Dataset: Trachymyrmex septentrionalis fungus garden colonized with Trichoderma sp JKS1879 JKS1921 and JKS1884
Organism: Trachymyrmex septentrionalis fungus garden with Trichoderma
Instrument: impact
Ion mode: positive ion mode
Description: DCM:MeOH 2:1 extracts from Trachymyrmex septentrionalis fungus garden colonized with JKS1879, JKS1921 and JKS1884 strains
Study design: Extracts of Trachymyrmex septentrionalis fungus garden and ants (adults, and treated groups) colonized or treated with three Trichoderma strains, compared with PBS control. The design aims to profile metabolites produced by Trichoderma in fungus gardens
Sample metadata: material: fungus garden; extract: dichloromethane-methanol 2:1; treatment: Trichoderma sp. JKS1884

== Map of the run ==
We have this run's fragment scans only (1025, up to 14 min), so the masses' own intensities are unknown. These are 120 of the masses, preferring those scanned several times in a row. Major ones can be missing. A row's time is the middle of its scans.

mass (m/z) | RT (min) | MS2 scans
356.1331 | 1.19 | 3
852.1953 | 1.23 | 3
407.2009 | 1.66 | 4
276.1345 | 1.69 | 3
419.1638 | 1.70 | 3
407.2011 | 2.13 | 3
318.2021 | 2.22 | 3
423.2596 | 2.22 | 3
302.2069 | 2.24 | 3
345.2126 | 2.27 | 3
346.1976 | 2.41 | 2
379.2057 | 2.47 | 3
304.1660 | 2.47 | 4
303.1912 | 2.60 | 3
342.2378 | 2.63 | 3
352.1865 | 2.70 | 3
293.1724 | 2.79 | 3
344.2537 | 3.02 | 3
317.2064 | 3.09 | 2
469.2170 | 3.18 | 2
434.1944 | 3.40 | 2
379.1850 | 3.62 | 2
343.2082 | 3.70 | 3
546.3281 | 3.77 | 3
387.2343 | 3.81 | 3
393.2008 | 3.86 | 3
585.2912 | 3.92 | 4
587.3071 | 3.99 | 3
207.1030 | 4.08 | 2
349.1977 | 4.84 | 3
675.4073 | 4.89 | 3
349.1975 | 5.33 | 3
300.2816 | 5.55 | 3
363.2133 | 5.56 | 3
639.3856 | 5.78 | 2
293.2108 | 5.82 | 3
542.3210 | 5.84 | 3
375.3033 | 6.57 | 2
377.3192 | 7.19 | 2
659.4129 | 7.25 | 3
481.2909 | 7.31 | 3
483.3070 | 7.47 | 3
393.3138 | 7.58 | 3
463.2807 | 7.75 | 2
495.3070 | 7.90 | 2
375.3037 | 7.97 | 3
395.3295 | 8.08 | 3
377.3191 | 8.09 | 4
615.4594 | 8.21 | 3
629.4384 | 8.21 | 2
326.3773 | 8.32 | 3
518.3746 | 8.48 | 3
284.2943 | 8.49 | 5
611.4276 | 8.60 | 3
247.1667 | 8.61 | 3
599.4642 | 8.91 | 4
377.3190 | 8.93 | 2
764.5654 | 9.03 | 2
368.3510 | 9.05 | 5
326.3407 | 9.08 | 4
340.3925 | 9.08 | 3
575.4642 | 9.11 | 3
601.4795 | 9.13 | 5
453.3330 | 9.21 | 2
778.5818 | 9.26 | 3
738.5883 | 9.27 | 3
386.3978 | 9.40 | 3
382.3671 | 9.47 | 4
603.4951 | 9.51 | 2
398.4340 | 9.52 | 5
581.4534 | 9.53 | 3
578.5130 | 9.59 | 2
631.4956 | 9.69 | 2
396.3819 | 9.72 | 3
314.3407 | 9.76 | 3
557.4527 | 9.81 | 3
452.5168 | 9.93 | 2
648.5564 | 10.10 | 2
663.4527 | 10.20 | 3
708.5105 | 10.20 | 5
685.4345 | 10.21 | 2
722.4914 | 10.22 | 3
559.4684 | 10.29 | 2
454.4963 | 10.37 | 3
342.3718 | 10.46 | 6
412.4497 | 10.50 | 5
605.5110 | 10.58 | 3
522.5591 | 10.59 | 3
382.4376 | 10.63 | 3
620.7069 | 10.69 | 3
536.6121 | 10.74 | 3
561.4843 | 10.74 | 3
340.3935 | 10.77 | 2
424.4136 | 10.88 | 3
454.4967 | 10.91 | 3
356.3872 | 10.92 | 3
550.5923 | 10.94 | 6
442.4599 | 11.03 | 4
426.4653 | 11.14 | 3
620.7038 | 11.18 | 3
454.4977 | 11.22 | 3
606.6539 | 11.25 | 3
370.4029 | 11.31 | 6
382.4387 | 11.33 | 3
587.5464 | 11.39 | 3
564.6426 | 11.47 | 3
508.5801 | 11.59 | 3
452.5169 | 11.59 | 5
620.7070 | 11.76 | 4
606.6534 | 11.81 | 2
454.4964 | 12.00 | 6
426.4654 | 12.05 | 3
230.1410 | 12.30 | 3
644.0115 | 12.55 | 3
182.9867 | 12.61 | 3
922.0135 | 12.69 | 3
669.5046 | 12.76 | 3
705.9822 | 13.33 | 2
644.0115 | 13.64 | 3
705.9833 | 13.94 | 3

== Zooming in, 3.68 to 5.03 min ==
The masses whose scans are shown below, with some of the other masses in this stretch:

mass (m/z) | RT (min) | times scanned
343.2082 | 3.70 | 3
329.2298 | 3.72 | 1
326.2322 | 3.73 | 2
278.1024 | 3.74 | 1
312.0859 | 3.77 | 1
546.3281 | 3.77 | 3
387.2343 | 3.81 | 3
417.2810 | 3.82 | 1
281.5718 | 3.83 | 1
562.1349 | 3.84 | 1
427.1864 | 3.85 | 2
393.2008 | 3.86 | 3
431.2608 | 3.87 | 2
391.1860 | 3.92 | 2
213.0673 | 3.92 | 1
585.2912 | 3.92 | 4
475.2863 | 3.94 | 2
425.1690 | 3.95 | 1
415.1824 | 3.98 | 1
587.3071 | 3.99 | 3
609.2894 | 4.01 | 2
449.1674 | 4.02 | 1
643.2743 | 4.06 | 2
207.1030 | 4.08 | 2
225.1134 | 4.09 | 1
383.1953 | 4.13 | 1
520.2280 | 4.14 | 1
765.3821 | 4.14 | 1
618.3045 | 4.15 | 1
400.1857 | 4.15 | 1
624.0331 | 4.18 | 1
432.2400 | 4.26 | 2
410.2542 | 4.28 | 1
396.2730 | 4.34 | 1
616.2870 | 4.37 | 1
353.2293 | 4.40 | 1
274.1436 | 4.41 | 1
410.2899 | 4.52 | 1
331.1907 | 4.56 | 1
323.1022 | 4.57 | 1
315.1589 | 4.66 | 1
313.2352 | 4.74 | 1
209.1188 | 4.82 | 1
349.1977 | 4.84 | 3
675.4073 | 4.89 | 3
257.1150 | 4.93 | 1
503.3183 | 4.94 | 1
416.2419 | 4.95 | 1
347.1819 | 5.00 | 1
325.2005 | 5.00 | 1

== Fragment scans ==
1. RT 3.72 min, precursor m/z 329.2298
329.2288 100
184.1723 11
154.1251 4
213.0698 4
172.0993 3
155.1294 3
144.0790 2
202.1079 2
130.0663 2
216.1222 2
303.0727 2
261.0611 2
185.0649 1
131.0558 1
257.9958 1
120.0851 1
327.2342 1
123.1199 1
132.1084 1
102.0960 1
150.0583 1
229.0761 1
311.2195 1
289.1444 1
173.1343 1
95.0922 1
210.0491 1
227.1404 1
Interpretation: Fragments with one fitting formula: 173.1343 C13H17+.

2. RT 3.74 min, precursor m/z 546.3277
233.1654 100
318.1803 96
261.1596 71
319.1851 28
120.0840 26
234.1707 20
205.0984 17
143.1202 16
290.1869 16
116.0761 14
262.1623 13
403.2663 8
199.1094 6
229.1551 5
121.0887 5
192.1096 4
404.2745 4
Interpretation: C28H44N5O6+; most likely C28H43N5O6 as [M+H]+. No structure assigned. Class: Polypeptides.
Fragment ions:
290.1869 = C16H24N3O2+
233.1654 = C14H21N2O+
229.1551 = C11H21N2O3+
205.0984 = C11H13N2O2+
199.1094 = C9H15N2O3+
192.1096 = C5H14N5O3+

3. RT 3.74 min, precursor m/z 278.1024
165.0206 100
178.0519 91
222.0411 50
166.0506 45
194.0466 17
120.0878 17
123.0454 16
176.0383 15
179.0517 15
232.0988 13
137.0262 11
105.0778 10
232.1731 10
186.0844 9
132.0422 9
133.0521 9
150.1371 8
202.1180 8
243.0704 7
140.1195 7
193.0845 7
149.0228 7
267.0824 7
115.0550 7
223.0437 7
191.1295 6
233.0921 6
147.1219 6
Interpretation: Ion formula C14H16NO5+; adduct and structure open.
Fragment ions:
232.0988 = C13H14NO3+ loss of CH2O2
222.0411 = C10H8NO5+ loss of C4H8
194.0466 = C9H8NO4+ loss of C5H8O
178.0519 = C9H8NO3+ loss of C5H8O2
166.0506 = C8H8NO3+ loss of C6H8O2
123.0454 = C7H7O2+ loss of C7H9NO3
115.0550 = C9H7+ loss of C5H9NO5

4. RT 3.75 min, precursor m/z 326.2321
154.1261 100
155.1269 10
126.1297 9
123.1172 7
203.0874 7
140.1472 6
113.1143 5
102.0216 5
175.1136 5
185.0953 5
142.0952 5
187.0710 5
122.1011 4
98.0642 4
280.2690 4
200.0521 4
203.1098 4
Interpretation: Best ion formula, uncertain: C18H32NO4+. Some main peaks are unassigned, so the spectrum may be mixed.

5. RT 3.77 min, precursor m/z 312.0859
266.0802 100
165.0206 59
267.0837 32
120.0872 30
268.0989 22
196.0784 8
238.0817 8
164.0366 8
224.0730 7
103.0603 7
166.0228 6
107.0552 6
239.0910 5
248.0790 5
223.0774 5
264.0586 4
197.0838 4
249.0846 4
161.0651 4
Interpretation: Ranked ion formulas (unconfirmed): C15H13F3NO3+ 0.10. Losses from the precursor: CO2 to 268.0989.

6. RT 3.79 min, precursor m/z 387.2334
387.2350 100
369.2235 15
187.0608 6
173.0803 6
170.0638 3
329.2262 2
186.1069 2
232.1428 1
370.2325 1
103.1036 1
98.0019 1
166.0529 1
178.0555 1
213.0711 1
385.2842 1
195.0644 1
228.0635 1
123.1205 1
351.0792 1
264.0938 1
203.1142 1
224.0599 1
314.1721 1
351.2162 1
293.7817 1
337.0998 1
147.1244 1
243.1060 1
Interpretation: Ion formula C18H36NaO7+; adduct and structure open. This scan alone may not settle the call.

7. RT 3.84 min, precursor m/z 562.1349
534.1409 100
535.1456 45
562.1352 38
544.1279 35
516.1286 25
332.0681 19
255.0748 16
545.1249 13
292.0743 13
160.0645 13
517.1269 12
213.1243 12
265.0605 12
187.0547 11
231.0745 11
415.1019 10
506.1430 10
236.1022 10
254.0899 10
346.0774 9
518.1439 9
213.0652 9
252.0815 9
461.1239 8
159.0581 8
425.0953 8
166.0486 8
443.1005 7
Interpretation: Losses from the precursor: H2O to 544.1279, CO to 534.1409.

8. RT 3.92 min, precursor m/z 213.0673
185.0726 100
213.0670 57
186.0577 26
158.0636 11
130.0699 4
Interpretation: C12H8N2O2, seen as [M+H]+. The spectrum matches 2-Amino-3H-phenoxazin-3-one, Nc1cc2nc3ccccc3oc-2cc1=O (MSI level 2). Belongs to Organoheterocyclic compounds / Benzoxazines.
Fragment ions:
213.0670 = C12H9N2O2+ (precursor)
185.0726 = C11H9N2O+ loss of CO

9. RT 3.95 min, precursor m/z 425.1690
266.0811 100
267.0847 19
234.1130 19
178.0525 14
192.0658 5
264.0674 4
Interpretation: C23H25N2O6+; most likely C23H24N2O6 as [M+H]+. No structure assigned. Class: Carboxylic acids and derivatives.
Fragment ions:
266.0811 = C16H12NO3+ loss of C7H13NO3
264.0674 = C16H10NO3+ loss of C7H15NO3
234.1130 = C13H16NO3+ loss of C10H9NO3
192.0658 = C10H10NO3+

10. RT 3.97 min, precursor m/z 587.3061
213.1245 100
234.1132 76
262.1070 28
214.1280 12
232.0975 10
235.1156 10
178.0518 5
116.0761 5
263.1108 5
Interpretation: Ion formula C30H43N4O8+; adduct and structure open. This ion alone may not settle the call.
Fragment ions:
234.1132 = C13H16NO3+
232.0975 = C13H14NO3+
213.1245 = C10H17N2O3+
178.0518 = C9H8NO3+

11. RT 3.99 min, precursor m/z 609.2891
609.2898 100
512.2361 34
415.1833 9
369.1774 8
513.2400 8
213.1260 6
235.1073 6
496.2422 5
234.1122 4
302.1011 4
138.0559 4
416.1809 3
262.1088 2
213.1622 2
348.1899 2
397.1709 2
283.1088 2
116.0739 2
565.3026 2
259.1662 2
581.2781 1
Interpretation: C30H42N4NaO8+; most likely C30H42N4O8 as [M+Na]+. No structure assigned.
Fragment ions:
609.2898 = C30H42N4NaO8+ (precursor)
565.3026 = C29H42N4NaO6+ loss of CO2
512.2361 = C25H35N3NaO7+ loss of C5H7NO
496.2422 = C25H35N3NaO6+ loss of C5H7NO2
348.1899 = C16H27N3NaO4+
262.1088 = C14H16NO4+
138.0559 = C7H8NO2+

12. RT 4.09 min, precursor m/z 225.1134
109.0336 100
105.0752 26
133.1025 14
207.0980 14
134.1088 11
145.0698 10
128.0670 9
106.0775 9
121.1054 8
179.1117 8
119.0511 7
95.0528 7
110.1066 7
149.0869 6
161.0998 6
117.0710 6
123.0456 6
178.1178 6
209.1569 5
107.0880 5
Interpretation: Best ion formula, uncertain: C12H17O4+. The call may need more than this one scan. Some main peaks are unassigned, so the spectrum may be mixed.

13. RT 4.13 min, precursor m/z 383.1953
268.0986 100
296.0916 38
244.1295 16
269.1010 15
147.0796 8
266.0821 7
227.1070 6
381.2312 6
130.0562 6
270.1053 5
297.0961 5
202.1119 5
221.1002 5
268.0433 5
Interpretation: C22H27N2O4+; most likely C22H26N2O4 as [M+H]+. No structure assigned.
Fragment ions:
296.0916 = C17H14NO4+ loss of C5H13N
268.0986 = C16H14NO3+ loss of C6H13NO
266.0821 = C16H12NO3+ loss of C6H15NO
227.1070 = C15H15O2+ loss of C7H12N2O2

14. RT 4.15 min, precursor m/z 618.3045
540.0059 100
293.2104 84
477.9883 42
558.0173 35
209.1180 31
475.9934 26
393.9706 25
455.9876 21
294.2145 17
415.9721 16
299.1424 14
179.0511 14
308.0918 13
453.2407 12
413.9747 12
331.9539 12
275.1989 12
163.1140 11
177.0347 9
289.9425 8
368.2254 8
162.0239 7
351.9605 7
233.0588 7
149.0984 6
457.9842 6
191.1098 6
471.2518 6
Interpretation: C28H48N3O10S+; most likely C28H47N3O10S as [M+H]+. No structure assigned. Some main peaks are unassigned, so the spectrum may be mixed.

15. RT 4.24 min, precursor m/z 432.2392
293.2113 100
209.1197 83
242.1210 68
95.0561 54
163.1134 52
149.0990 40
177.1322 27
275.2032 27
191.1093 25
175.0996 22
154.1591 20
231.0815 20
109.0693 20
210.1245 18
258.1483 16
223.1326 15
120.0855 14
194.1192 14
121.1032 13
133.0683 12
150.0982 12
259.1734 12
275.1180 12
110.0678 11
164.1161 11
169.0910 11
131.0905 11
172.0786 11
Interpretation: Fragments with one fitting formula: 163.1134 C11H15O+, 154.1591 C10H20N+.

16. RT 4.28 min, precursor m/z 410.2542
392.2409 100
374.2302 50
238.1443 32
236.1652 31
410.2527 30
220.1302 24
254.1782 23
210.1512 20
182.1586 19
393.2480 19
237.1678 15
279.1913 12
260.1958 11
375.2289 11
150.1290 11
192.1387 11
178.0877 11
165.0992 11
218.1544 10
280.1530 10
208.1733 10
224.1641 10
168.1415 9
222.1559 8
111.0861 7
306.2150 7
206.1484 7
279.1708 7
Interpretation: Best ion formula, uncertain: C22H36NO6+.

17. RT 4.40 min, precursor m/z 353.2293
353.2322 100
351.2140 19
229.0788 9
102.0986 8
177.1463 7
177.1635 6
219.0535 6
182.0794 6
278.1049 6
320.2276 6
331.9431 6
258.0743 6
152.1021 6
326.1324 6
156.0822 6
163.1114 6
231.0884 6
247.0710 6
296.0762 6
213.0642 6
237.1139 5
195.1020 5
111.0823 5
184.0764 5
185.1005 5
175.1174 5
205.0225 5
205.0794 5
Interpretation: Fragments with one fitting formula: 111.0823 C7H11O+.

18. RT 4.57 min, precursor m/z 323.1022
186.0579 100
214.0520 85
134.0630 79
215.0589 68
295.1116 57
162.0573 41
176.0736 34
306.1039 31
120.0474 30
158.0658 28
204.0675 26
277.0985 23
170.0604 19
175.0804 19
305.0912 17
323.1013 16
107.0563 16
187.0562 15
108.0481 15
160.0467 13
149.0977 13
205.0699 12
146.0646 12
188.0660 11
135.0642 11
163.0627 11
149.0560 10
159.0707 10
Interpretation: Losses from the precursor: CH2O2 to 277.0985. Fragments with one fitting formula: 149.0977 C10H13O+.

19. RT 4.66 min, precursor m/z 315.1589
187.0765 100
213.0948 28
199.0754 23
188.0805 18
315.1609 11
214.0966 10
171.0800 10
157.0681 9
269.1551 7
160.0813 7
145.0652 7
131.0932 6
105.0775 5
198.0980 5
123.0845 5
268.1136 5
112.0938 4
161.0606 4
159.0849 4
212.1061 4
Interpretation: Tentatively CC(=O)c1ccc2c(c1)C(=O)CC1C(C)(C(=O)O)CCCC21C (C19H22O4, [M+H]+). Class: Prenol lipids.
Fragment ions:
315.1609 = C19H23O4+ (precursor)
269.1551 = C18H21O2+ loss of CH2O2
199.0754 = C13H11O2+ loss of C6H12O2
187.0765 = C12H11O2+ loss of C7H12O2
171.0800 = C12H11O+ loss of C7H12O3
161.0606 = C10H9O2+ loss of C9H14O2
145.0652 = C10H9O+ loss of C9H14O3
Candidates for C19H22O4 [M+H]+, with the chance of each:
CC(=O)c1ccc2c(c1)C(=O)CC1C(C)(C(=O)O)CCCC21C 55%
something else 45%

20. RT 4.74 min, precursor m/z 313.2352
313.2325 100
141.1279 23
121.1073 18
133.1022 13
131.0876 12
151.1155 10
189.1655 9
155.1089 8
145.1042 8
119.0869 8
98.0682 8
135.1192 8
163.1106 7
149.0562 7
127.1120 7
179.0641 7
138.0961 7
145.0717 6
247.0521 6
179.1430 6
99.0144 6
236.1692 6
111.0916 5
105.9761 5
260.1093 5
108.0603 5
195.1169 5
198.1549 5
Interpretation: Unknown.

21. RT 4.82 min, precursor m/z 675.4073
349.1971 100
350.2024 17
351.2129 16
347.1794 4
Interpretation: Best ion formula, uncertain: C36H60NaO10+.

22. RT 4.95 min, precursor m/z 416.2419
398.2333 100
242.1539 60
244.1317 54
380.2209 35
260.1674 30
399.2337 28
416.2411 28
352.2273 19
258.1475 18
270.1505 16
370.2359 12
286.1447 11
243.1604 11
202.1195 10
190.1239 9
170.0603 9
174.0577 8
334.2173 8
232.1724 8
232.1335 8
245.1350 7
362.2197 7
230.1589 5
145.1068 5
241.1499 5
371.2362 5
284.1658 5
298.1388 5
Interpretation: Ion formula C24H34NO5+; adduct and structure open.
Fragment ions:
416.2411 = C24H34NO5+ (precursor)
398.2333 = C24H32NO4+ loss of H2O
352.2273 = C23H30NO2+ loss of CH2O2 + H2O
334.2173 = C23H28NO+
286.1447 = C17H20NO3+ loss of C7H14O2
284.1658 = C18H22NO2+ loss of C6H12O3
270.1505 = C17H20NO2+ loss of C7H14O3
260.1674 = C16H22NO2+ loss of C8H12O3
243.1604 = C13H23O4+ loss of C11H11NO
242.1539 = C16H20NO+ loss of C8H14O4
232.1724 = C15H22NO+ loss of C9H12O4
232.1335 = C14H18NO2+ loss of C10H16O3
190.1239 = C12H16NO+
170.0603 = C11H8NO+

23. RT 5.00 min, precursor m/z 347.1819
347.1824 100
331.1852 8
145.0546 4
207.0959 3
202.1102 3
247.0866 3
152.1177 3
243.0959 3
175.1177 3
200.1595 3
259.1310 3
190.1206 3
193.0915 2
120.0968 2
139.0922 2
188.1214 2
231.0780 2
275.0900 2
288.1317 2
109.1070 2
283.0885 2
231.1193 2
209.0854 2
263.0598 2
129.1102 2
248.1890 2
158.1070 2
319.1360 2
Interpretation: Ion formula C18H28NaO5+; adduct and structure open. This ion alone may not settle the call.

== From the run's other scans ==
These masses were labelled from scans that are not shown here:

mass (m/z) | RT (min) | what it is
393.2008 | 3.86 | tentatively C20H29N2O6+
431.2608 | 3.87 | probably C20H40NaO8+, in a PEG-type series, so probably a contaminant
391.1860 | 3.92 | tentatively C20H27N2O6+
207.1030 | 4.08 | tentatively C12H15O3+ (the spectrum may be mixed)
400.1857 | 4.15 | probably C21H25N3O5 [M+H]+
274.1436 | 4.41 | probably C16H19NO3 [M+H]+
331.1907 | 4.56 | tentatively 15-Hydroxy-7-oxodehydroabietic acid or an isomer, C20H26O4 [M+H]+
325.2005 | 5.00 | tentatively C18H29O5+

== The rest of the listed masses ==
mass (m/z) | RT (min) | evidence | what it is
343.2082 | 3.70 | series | likely a PEG-type polymer or detergent, in a series with steps of C2H4O
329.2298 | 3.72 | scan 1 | unassigned
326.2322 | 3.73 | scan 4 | tentatively C18H32NO4+ (the spectrum may be mixed)
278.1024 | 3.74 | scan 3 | C14H16NO5+
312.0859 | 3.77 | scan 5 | unassigned
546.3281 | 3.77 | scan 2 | probably C28H43N5O6 [M+H]+
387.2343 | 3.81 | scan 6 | probably C18H36NaO7+, in a PEG-type series, so probably a contaminant
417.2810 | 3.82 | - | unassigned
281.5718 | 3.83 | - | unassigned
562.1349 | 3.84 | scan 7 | unassigned
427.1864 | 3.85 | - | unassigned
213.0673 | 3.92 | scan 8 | putatively 2-Amino-3H-phenoxazin-3-one, C12H8N2O2 [M+H]+
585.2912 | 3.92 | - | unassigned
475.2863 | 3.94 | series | likely a PEG-type polymer or detergent, in a series with steps of C2H4O
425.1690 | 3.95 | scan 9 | probably C23H24N2O6 [M+H]+
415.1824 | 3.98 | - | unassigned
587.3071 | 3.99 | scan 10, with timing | probably [M+H]+ of the molecule that gives 609.2894 (C30H42N4O8)
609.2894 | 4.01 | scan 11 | probably C30H42N4O8 [M+Na]+
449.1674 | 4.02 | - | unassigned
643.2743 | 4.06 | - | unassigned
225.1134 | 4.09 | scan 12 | tentatively C12H17O4+ (the spectrum may be mixed)
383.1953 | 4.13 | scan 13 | probably C22H26N2O4 [M+H]+
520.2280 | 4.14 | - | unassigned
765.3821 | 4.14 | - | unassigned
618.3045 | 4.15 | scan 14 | probably C28H47N3O10S [M+H]+ (the spectrum may be mixed)
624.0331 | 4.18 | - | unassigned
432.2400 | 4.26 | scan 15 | unassigned
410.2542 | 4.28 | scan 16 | tentatively C22H36NO6+
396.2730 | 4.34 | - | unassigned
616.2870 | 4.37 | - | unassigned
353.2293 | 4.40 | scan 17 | unassigned
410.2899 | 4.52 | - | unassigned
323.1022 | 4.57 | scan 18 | unassigned
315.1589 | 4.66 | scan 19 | tentatively CC(=O)c1ccc2c(c1)C(=O)CC1C(C)(C(=O)O)CCCC21C, C19H22O4 [M+H]+
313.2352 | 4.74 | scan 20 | unassigned
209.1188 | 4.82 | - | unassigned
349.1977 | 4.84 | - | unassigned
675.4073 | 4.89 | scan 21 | tentatively C36H60NaO10+
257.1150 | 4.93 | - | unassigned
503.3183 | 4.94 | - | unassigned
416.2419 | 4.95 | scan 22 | C24H34NO5+
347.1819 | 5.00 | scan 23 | probably C18H28NaO5+

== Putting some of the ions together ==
- At 4.01 min, 2 masses probably come from one molecule, C30H42N4O8: 609.2894 [M+Na]+ and 587.3071 [M+H]+.